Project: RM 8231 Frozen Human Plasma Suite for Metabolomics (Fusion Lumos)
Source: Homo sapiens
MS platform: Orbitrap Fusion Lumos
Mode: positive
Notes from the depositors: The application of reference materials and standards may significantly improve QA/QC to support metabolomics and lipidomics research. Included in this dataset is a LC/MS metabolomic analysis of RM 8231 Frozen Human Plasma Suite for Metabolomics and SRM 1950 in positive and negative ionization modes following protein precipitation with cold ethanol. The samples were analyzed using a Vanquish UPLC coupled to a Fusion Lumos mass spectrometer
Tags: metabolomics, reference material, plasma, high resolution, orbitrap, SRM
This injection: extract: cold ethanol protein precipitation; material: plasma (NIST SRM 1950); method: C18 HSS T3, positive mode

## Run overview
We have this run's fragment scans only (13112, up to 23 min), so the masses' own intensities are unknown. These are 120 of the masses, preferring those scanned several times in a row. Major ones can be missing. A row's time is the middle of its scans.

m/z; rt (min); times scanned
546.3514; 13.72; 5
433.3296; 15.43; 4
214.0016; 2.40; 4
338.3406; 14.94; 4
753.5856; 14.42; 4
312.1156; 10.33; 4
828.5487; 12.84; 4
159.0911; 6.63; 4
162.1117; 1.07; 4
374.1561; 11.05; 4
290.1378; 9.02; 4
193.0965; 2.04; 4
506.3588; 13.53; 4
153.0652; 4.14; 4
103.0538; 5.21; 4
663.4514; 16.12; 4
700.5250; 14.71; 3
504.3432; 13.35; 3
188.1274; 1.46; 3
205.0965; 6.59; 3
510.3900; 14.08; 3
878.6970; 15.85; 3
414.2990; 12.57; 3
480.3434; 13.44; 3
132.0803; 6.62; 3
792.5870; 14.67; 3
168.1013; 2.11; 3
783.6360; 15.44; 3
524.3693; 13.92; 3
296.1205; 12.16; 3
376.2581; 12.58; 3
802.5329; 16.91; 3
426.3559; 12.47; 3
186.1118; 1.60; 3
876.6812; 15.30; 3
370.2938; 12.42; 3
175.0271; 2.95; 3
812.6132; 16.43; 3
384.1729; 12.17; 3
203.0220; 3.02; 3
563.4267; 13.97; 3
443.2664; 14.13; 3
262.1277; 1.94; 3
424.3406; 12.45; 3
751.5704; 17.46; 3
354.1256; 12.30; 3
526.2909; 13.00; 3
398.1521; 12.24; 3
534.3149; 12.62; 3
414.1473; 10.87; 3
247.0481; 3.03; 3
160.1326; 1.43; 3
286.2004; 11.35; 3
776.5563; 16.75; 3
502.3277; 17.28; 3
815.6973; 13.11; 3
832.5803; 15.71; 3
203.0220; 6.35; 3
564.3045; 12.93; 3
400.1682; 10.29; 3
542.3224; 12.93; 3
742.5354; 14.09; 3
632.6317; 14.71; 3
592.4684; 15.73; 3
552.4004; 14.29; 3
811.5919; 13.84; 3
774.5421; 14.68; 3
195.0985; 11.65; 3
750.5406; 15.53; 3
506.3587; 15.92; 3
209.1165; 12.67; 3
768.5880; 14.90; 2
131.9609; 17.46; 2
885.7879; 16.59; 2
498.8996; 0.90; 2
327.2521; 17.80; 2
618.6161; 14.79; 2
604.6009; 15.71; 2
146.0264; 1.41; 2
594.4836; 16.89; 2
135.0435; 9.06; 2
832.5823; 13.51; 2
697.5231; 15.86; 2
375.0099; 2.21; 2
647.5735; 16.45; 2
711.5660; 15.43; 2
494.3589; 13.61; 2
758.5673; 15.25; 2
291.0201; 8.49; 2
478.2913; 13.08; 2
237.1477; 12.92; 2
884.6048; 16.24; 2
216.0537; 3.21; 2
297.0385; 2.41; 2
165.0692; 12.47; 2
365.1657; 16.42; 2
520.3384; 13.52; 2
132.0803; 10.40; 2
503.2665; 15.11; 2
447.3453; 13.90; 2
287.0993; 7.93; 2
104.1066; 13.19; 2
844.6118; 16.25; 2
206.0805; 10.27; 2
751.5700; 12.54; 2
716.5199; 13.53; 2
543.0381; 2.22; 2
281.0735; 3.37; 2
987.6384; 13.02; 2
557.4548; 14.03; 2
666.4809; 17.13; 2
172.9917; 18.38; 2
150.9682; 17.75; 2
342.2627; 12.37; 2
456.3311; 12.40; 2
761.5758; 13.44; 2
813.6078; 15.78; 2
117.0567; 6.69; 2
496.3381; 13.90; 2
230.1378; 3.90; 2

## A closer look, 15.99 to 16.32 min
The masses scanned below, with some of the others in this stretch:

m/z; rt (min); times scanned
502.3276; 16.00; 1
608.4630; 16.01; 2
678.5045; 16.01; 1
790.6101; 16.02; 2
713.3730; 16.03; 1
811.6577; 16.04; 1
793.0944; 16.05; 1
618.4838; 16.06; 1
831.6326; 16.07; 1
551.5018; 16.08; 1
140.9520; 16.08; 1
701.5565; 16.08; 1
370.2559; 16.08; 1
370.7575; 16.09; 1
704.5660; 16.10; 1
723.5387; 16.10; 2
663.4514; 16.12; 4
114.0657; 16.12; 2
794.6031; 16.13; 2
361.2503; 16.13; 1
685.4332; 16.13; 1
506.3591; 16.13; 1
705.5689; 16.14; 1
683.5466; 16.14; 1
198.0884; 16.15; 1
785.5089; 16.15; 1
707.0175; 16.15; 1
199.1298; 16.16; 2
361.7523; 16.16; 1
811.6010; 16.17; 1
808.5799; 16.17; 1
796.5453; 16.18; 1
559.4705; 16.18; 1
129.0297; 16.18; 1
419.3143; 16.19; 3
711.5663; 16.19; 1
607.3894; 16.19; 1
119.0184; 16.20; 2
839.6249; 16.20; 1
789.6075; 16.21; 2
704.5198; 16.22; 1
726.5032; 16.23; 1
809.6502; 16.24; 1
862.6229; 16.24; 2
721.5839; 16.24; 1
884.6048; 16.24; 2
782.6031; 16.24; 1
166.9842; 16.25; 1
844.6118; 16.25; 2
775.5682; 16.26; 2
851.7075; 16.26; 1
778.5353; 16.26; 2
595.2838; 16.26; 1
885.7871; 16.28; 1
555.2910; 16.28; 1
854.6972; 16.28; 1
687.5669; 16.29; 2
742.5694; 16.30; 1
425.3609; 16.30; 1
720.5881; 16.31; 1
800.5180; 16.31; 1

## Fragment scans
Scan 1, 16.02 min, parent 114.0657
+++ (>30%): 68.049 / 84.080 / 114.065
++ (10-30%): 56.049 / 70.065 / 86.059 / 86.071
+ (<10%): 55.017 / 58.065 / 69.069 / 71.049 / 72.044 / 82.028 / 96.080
Ion C4H8N3O+, likely [M+H]+ of C4H7N3O; structure open.

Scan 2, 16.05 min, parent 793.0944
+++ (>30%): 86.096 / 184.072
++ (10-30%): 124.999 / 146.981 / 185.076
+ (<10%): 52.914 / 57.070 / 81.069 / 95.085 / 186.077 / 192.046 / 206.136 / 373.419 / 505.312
Small ions: 95.085 C7H11+, 86.096 C5H12N+, 81.069 C6H9+, 57.070 C4H9+. Formula: undetermined. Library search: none.

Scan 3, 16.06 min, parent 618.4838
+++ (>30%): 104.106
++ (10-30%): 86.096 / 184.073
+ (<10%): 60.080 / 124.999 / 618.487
The ion is C34H69NO6P+.
Fragment ions:
618.487: C34H69NO6P+ (precursor)
184.073: C5H15NO4P+
124.999: C2H6O4P+
104.106: C5H14NO+
86.096: C5H12N+
60.080: C3H10N+

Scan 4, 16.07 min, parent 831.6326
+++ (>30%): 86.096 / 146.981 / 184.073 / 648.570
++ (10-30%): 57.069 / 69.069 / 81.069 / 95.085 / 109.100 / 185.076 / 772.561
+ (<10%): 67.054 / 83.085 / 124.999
Tentative composition C47H89N2NaO6P+.
Fragment ions:
146.981: C2H5NaO4P+
109.100: C8H13+
95.085: C7H11+
86.096: C5H12N+
83.085: C6H11+
81.069: C6H9+
69.069: C5H9+
67.054: C5H7+
57.069: C4H9+

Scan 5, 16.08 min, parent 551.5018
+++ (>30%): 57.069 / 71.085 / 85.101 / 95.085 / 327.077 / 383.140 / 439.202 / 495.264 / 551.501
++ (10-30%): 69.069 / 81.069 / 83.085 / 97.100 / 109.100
Tentative composition C35H67O4+.
Fragment ions:
551.501: C35H67O4+ (precursor)
109.100: C8H13+
97.100: C7H13+
95.085: C7H11+
85.101: C6H13+
83.085: C6H11+
81.069: C6H9+
71.085: C5H11+
69.069: C5H9+
57.069: C4H9+

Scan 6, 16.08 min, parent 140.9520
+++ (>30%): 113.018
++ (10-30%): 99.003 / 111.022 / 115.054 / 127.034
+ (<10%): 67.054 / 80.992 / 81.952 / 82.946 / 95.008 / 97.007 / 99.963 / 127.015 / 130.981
Formula: undetermined. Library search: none.

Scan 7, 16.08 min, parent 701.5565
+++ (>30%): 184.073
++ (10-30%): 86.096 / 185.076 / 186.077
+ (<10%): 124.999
Lipid: SM 34:2;O2 (C39H77N2O6P, [M+H]+).
Fragment ions:
184.073: C5H15NO4P+
124.999: C2H6O4P+
86.096: C5H12N+

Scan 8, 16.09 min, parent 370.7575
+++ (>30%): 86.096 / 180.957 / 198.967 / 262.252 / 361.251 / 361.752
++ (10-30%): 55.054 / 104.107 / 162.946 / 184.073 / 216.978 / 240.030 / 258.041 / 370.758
Small ions: 104.107 C5H14NO+, 86.096 C5H12N+, 55.054 C4H7+. Formula: undetermined. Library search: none.

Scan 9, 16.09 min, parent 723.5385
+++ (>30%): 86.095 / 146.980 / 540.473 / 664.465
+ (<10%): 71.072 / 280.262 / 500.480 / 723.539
Appears at about the same time as scan 7, and the two masses fit one molecule, C39H77N2O6P, as [M+H]+ there and [M+Na]+ here. [M+Na]+ of SM 34:2;O2, C39H77N2O6P.
Fragment ions:
723.539: C39H77N2NaO6P+ (precursor)
664.465: C36H68NNaO6P+ (C3H9N lost)
540.473: C36H62NO2+
500.480: C34H62NO+
280.262: C18H34NO+
146.980: C2H5NaO4P+
86.095: C5H12N+

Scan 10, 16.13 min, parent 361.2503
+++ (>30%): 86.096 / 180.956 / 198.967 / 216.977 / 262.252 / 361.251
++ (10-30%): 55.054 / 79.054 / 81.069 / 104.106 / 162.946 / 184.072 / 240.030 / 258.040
Small ions: 104.106 C5H14NO+, 86.096 C5H12N+, 81.069 C6H9+, 79.054 C6H7+, 55.054 C4H7+. Formula: undetermined. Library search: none.

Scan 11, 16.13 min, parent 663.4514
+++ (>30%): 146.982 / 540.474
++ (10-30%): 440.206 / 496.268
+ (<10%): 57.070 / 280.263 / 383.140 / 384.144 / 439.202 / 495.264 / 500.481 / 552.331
Tentative composition C42H64O4P+. A better scan would help confirm this.

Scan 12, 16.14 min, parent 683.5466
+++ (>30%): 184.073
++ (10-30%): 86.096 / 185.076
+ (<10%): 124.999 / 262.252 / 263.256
Ion C39H76N2O5P+, likely [M+H-H2O]+ of C39H77N2O6P; structure open.
Fragment ions:
184.073: C5H15NO4P+
124.999: C2H6O4P+
86.096: C5H12N+

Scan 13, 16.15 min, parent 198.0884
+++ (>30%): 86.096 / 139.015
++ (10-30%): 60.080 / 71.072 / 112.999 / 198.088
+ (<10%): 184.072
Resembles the [M+H]+ spectrum of Phosphocholine (C[N+](C)(C)CCOP(=O)([O-])O, m/z 184.0733); the precursor differs by +CH2. Ion C6H17NO4P+, neutral C6H16NO4P. Most simply one more CH2 (methylated form or homolog), position undetermined. The scaffold is a hypothesis.
Fragment ions:
198.088: C6H17NO4P+ (precursor)
139.015: C3H8O4P+ (C3H9N lost)
112.999: CH6O4P+ (C5H11N lost)
86.096: C5H12N+
60.080: C3H10N+

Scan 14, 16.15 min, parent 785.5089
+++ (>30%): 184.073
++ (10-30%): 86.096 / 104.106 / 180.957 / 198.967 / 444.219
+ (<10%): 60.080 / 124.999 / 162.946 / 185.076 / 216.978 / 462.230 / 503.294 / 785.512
Small ions: 104.106 C5H14NO+, 86.096 C5H12N+. Formula: undetermined. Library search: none.

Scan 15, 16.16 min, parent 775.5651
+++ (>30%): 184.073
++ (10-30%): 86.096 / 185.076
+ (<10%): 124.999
The ion is C42H81NO9P+. What was isolated is the M+1 isotope of that ion.

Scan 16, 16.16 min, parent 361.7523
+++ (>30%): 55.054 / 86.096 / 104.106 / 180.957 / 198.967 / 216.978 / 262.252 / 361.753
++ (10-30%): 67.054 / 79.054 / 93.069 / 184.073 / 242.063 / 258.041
Small ions: 104.106 C5H14NO+, 93.069 C7H9+, 86.096 C5H12N+, 79.054 C6H7+, 67.054 C5H7+, 55.054 C4H7+. Formula: undetermined. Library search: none.

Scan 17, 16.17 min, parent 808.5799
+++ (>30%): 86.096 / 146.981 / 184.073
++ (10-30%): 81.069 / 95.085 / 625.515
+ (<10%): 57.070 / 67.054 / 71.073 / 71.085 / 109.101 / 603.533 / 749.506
Tentative composition C44H84NNaO8P+.
Fragment ions:
749.506: C41H75NaO8P+ (C3H9N lost)
625.515: C41H69O4+
146.981: C2H5NaO4P+
109.101: C8H13+
95.085: C7H11+
86.096: C5H12N+
81.069: C6H9+
71.085: C5H11+
67.054: C5H7+
57.070: C4H9+

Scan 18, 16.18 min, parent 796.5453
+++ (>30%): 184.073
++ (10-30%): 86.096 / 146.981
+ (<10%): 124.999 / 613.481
Ion C44H79NO9P+, likely [M+H]+ of C44H78NO9P; structure open. Class: Glycerophospholipids.
Fragment ions:
184.073: C5H15NO4P+
124.999: C2H6O4P+
86.096: C5H12N+

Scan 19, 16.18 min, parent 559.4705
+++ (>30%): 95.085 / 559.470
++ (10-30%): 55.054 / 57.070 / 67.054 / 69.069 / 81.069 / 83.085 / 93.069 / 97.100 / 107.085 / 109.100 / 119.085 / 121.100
Formula only (level 4): C36H62O4, [M+H]+.
Fragment ions:
559.470: C36H63O4+ (precursor)
121.100: C9H13+
119.085: C9H11+
109.100: C8H13+
107.085: C8H11+
97.100: C7H13+
95.085: C7H11+
93.069: C7H9+
83.085: C6H11+
81.069: C6H9+
69.069: C5H9+
67.054: C5H7+
57.070: C4H9+
55.054: C4H7+

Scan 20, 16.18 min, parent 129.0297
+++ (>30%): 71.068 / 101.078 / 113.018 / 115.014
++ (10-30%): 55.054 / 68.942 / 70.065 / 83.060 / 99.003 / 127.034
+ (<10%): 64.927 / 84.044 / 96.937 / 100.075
Likely magnesium adduct ion: MgC6H5N2+.

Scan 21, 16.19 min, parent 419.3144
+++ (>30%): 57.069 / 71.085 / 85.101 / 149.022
Level 4: C26H43O4+.
Fragment ions:
149.022: C8H5O3+
85.101: C6H13+
71.085: C5H11+
57.069: C4H9+

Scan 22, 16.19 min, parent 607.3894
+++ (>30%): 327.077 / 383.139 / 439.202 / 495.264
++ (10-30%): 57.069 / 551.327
Ion C38H56O4P+, likely [M+H]+ of C38H55O4P; structure open.
Candidates for C38H55O4P [M+H]+, with the chance of each:
0.15 CC(C)(C)c1ccc(OP(=O)(Oc2ccc(C(C)(C)C)cc2C(C)(C)C)Oc2ccc(C(C)(C)C)cc2C(C)(C)C)cc1 (in silico)
0.14 (2-tert-butylphenyl) bis(2,4-ditert-butylphenyl) phosphate, CC(C)(C)c1ccc(OP(=O)(Oc2ccccc2C(C)(C)C)Oc2ccc(C(C)(C)C)cc2C(C)(C)C)c(C(C)(C)C)c1
0.71 none of these
Fragment ions:
495.264: C30H40O4P+
439.202: C26H32O4P+
327.077: C18H16O4P+
57.069: C4H9+

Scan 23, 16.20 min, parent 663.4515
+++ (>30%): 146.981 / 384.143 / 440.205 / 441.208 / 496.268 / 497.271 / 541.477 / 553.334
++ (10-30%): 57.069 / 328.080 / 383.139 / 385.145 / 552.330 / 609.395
Tentative composition C42H64O4P+. A better scan would help confirm this. Much of the strong signal is not assigned to this ion.

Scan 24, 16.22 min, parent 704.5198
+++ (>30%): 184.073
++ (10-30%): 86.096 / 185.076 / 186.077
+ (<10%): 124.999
[M+H]+ of PC 30:1, C38H74NO8P (rule-based lipid annotation).
Fragment ions:
184.073: C5H15NO4P+
124.999: C2H6O4P+
86.096: C5H12N+

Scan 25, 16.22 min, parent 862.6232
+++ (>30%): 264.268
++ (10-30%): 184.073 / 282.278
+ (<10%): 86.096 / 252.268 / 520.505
Ion C46H88NO13+, likely [M+H]+ of C46H87NO13; structure open. Class: Sphingolipids.
Fragment ions:
520.505: C34H66NO2+
264.268: C18H34N+
86.096: C5H12N+

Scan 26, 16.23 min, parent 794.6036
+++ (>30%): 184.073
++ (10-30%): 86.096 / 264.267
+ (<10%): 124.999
Lipid: PC O-38:5 (C46H84NO7P, [M+H]+). Only the total of carbons and double bonds is known.
Fragment ions:
264.267: C18H34N+
184.073: C5H15NO4P+
124.999: C2H6O4P+
86.096: C5H12N+

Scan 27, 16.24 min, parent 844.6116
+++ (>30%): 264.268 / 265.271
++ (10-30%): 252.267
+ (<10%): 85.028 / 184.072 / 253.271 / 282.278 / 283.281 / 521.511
Tentatively the lipid Hex2Cer 34:1;O2 (C46H87NO13, [M+H-H2O]+). A better scan would help confirm this.
Fragment ions:
282.278: C18H36NO+
264.268: C18H34N+
252.267: C17H34N+
85.028: C4H5O2+

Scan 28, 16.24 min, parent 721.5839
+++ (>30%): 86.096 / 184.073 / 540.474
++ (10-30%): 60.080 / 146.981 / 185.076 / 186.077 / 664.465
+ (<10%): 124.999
Tentative composition C39H82N2O7P+.
Fragment ions:
540.474: C36H62NO2+
184.073: C5H15NO4P+
124.999: C2H6O4P+
86.096: C5H12N+
60.080: C3H10N+

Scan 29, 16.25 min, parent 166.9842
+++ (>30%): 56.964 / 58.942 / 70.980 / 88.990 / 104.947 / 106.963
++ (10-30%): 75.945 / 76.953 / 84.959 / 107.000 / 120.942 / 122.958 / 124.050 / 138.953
Reads as inorganic or metal-containing ion.

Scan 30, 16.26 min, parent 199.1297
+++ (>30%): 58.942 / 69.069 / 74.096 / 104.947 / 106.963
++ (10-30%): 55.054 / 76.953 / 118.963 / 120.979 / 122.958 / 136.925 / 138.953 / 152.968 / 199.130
Small ions: 74.096 C4H12N+. Formula: undetermined. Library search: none.

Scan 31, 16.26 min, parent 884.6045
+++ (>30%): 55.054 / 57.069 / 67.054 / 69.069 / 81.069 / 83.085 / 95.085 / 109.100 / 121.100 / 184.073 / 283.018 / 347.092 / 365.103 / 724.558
Elutes with scan 25, and together they fit one molecule, C46H87NO13, as [M+H]+ there and [M+Na]+ here. Without that clue: Small ions: 121.100 C9H13+, 109.100 C8H13+, 95.085 C7H11+, 83.085 C6H11+, 81.069 C6H9+, 69.069 C5H9+, 67.054 C5H7+, 57.069 C4H9+, 55.054 C4H7+. Formula: undetermined. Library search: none.

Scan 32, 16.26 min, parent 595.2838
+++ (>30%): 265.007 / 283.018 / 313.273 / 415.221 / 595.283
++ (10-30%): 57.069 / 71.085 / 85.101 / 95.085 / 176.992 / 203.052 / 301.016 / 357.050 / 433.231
The ion is C25H49NaO12P+.

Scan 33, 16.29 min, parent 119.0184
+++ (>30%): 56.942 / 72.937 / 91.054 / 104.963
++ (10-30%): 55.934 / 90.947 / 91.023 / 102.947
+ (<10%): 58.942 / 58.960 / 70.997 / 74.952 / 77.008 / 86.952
Reads as inorganic or metal-containing ion. A better scan would help confirm this.

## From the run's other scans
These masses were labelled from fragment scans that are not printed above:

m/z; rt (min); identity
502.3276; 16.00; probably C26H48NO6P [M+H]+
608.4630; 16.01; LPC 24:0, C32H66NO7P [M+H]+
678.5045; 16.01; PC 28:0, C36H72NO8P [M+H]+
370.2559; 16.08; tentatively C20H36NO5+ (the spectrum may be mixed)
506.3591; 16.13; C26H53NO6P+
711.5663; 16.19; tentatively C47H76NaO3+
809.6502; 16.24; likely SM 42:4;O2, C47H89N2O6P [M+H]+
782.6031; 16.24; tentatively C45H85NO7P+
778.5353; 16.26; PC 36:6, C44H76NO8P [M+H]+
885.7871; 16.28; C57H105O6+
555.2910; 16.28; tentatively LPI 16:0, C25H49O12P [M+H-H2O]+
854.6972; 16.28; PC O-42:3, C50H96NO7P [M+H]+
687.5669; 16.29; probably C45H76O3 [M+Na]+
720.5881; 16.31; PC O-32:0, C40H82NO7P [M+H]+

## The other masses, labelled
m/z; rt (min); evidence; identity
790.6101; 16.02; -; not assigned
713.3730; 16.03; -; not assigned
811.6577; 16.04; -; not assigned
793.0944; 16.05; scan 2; not assigned
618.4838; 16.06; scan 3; C34H69NO6P+
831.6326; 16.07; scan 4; tentatively C47H89N2NaO6P+
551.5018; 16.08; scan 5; tentatively C35H67O4+
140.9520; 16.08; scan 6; not assigned
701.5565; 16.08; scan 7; SM 34:2;O2, C39H77N2O6P [M+H]+
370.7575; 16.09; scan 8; not assigned
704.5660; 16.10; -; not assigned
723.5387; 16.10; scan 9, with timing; probably [M+Na]+ of the molecule that gives 701.5565 (SM 34:2;O2)
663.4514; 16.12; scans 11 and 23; tentatively C42H64O4P+
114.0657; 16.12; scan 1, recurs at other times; probably C4H7N3O [M+H]+ (perhaps background, or a peak's tail)
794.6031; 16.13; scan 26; PC O-38:5, C46H84NO7P [M+H]+
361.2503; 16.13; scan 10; not assigned
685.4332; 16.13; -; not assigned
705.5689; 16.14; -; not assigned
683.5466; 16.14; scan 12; probably C39H77N2O6P [M+H-H2O]+
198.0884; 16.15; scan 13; probably C6H16NO4P [M+H]+
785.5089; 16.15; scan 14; not assigned
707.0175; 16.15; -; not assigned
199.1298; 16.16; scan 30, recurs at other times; not assigned (perhaps background, or a peak's tail)
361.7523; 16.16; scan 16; not assigned
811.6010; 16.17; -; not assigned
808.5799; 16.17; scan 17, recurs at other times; tentatively C44H84NNaO8P+ (perhaps background, or a peak's tail)
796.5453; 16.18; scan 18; probably C44H78NO9P [M+H]+
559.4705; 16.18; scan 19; probably C36H62O4 [M+H]+
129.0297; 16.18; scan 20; probably a magnesium adduct ion
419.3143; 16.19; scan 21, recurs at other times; C26H43O4+ (perhaps background, or a peak's tail)
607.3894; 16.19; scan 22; probably C38H55O4P [M+H]+
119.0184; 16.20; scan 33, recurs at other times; probably an inorganic or metal-containing ion (perhaps background, or a peak's tail)
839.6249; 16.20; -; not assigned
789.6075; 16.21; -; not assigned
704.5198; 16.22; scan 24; PC 30:1, C38H74NO8P [M+H]+
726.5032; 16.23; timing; probably [M+Na]+ of the molecule that gives 704.5198 (PC 30:1)
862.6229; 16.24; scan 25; probably C46H87NO13 [M+H]+
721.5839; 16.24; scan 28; tentatively C39H82N2O7P+
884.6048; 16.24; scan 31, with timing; probably [M+Na]+ of the molecule that gives 862.6229 (C46H87NO13)
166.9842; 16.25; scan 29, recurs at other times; probably an inorganic or metal-containing ion (perhaps background, or a peak's tail)
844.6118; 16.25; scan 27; tentatively Hex2Cer 34:1;O2, C46H87NO13 [M+H-H2O]+
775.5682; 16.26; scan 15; perhaps an isotope peak of C42H81NO9P+
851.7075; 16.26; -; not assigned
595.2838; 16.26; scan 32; probably C25H49NaO12P+
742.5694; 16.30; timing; probably [M+Na]+ of the molecule that gives 720.5881 (PC O-32:0)
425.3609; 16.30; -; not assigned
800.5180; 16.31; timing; probably [M+Na]+ of the molecule that gives 778.5353 (PC 36:6)

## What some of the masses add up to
- At 16.08 min, 2 masses probably come from one molecule, SM 34:2;O2 (C39H77N2O6P): 701.5565 [M+H]+ and 723.5387 [M+Na]+.
- At 16.22 min, 2 masses probably come from one molecule, PC 30:1 (C38H74NO8P): 704.5198 [M+H]+ and 726.5032 [M+Na]+.
- At 16.24 min, 2 masses probably come from one molecule, C46H87NO13: 862.6229 [M+H]+ and 884.6048 [M+Na]+.
- At 16.26 min, 2 masses probably come from one molecule, PC 36:6 (C44H76NO8P): 778.5353 [M+H]+ and 800.5180 [M+Na]+.
- At 16.31 min, 2 masses probably come from one molecule, PC O-32:0 (C40H82NO7P): 720.5881 [M+H]+ and 742.5694 [M+Na]+.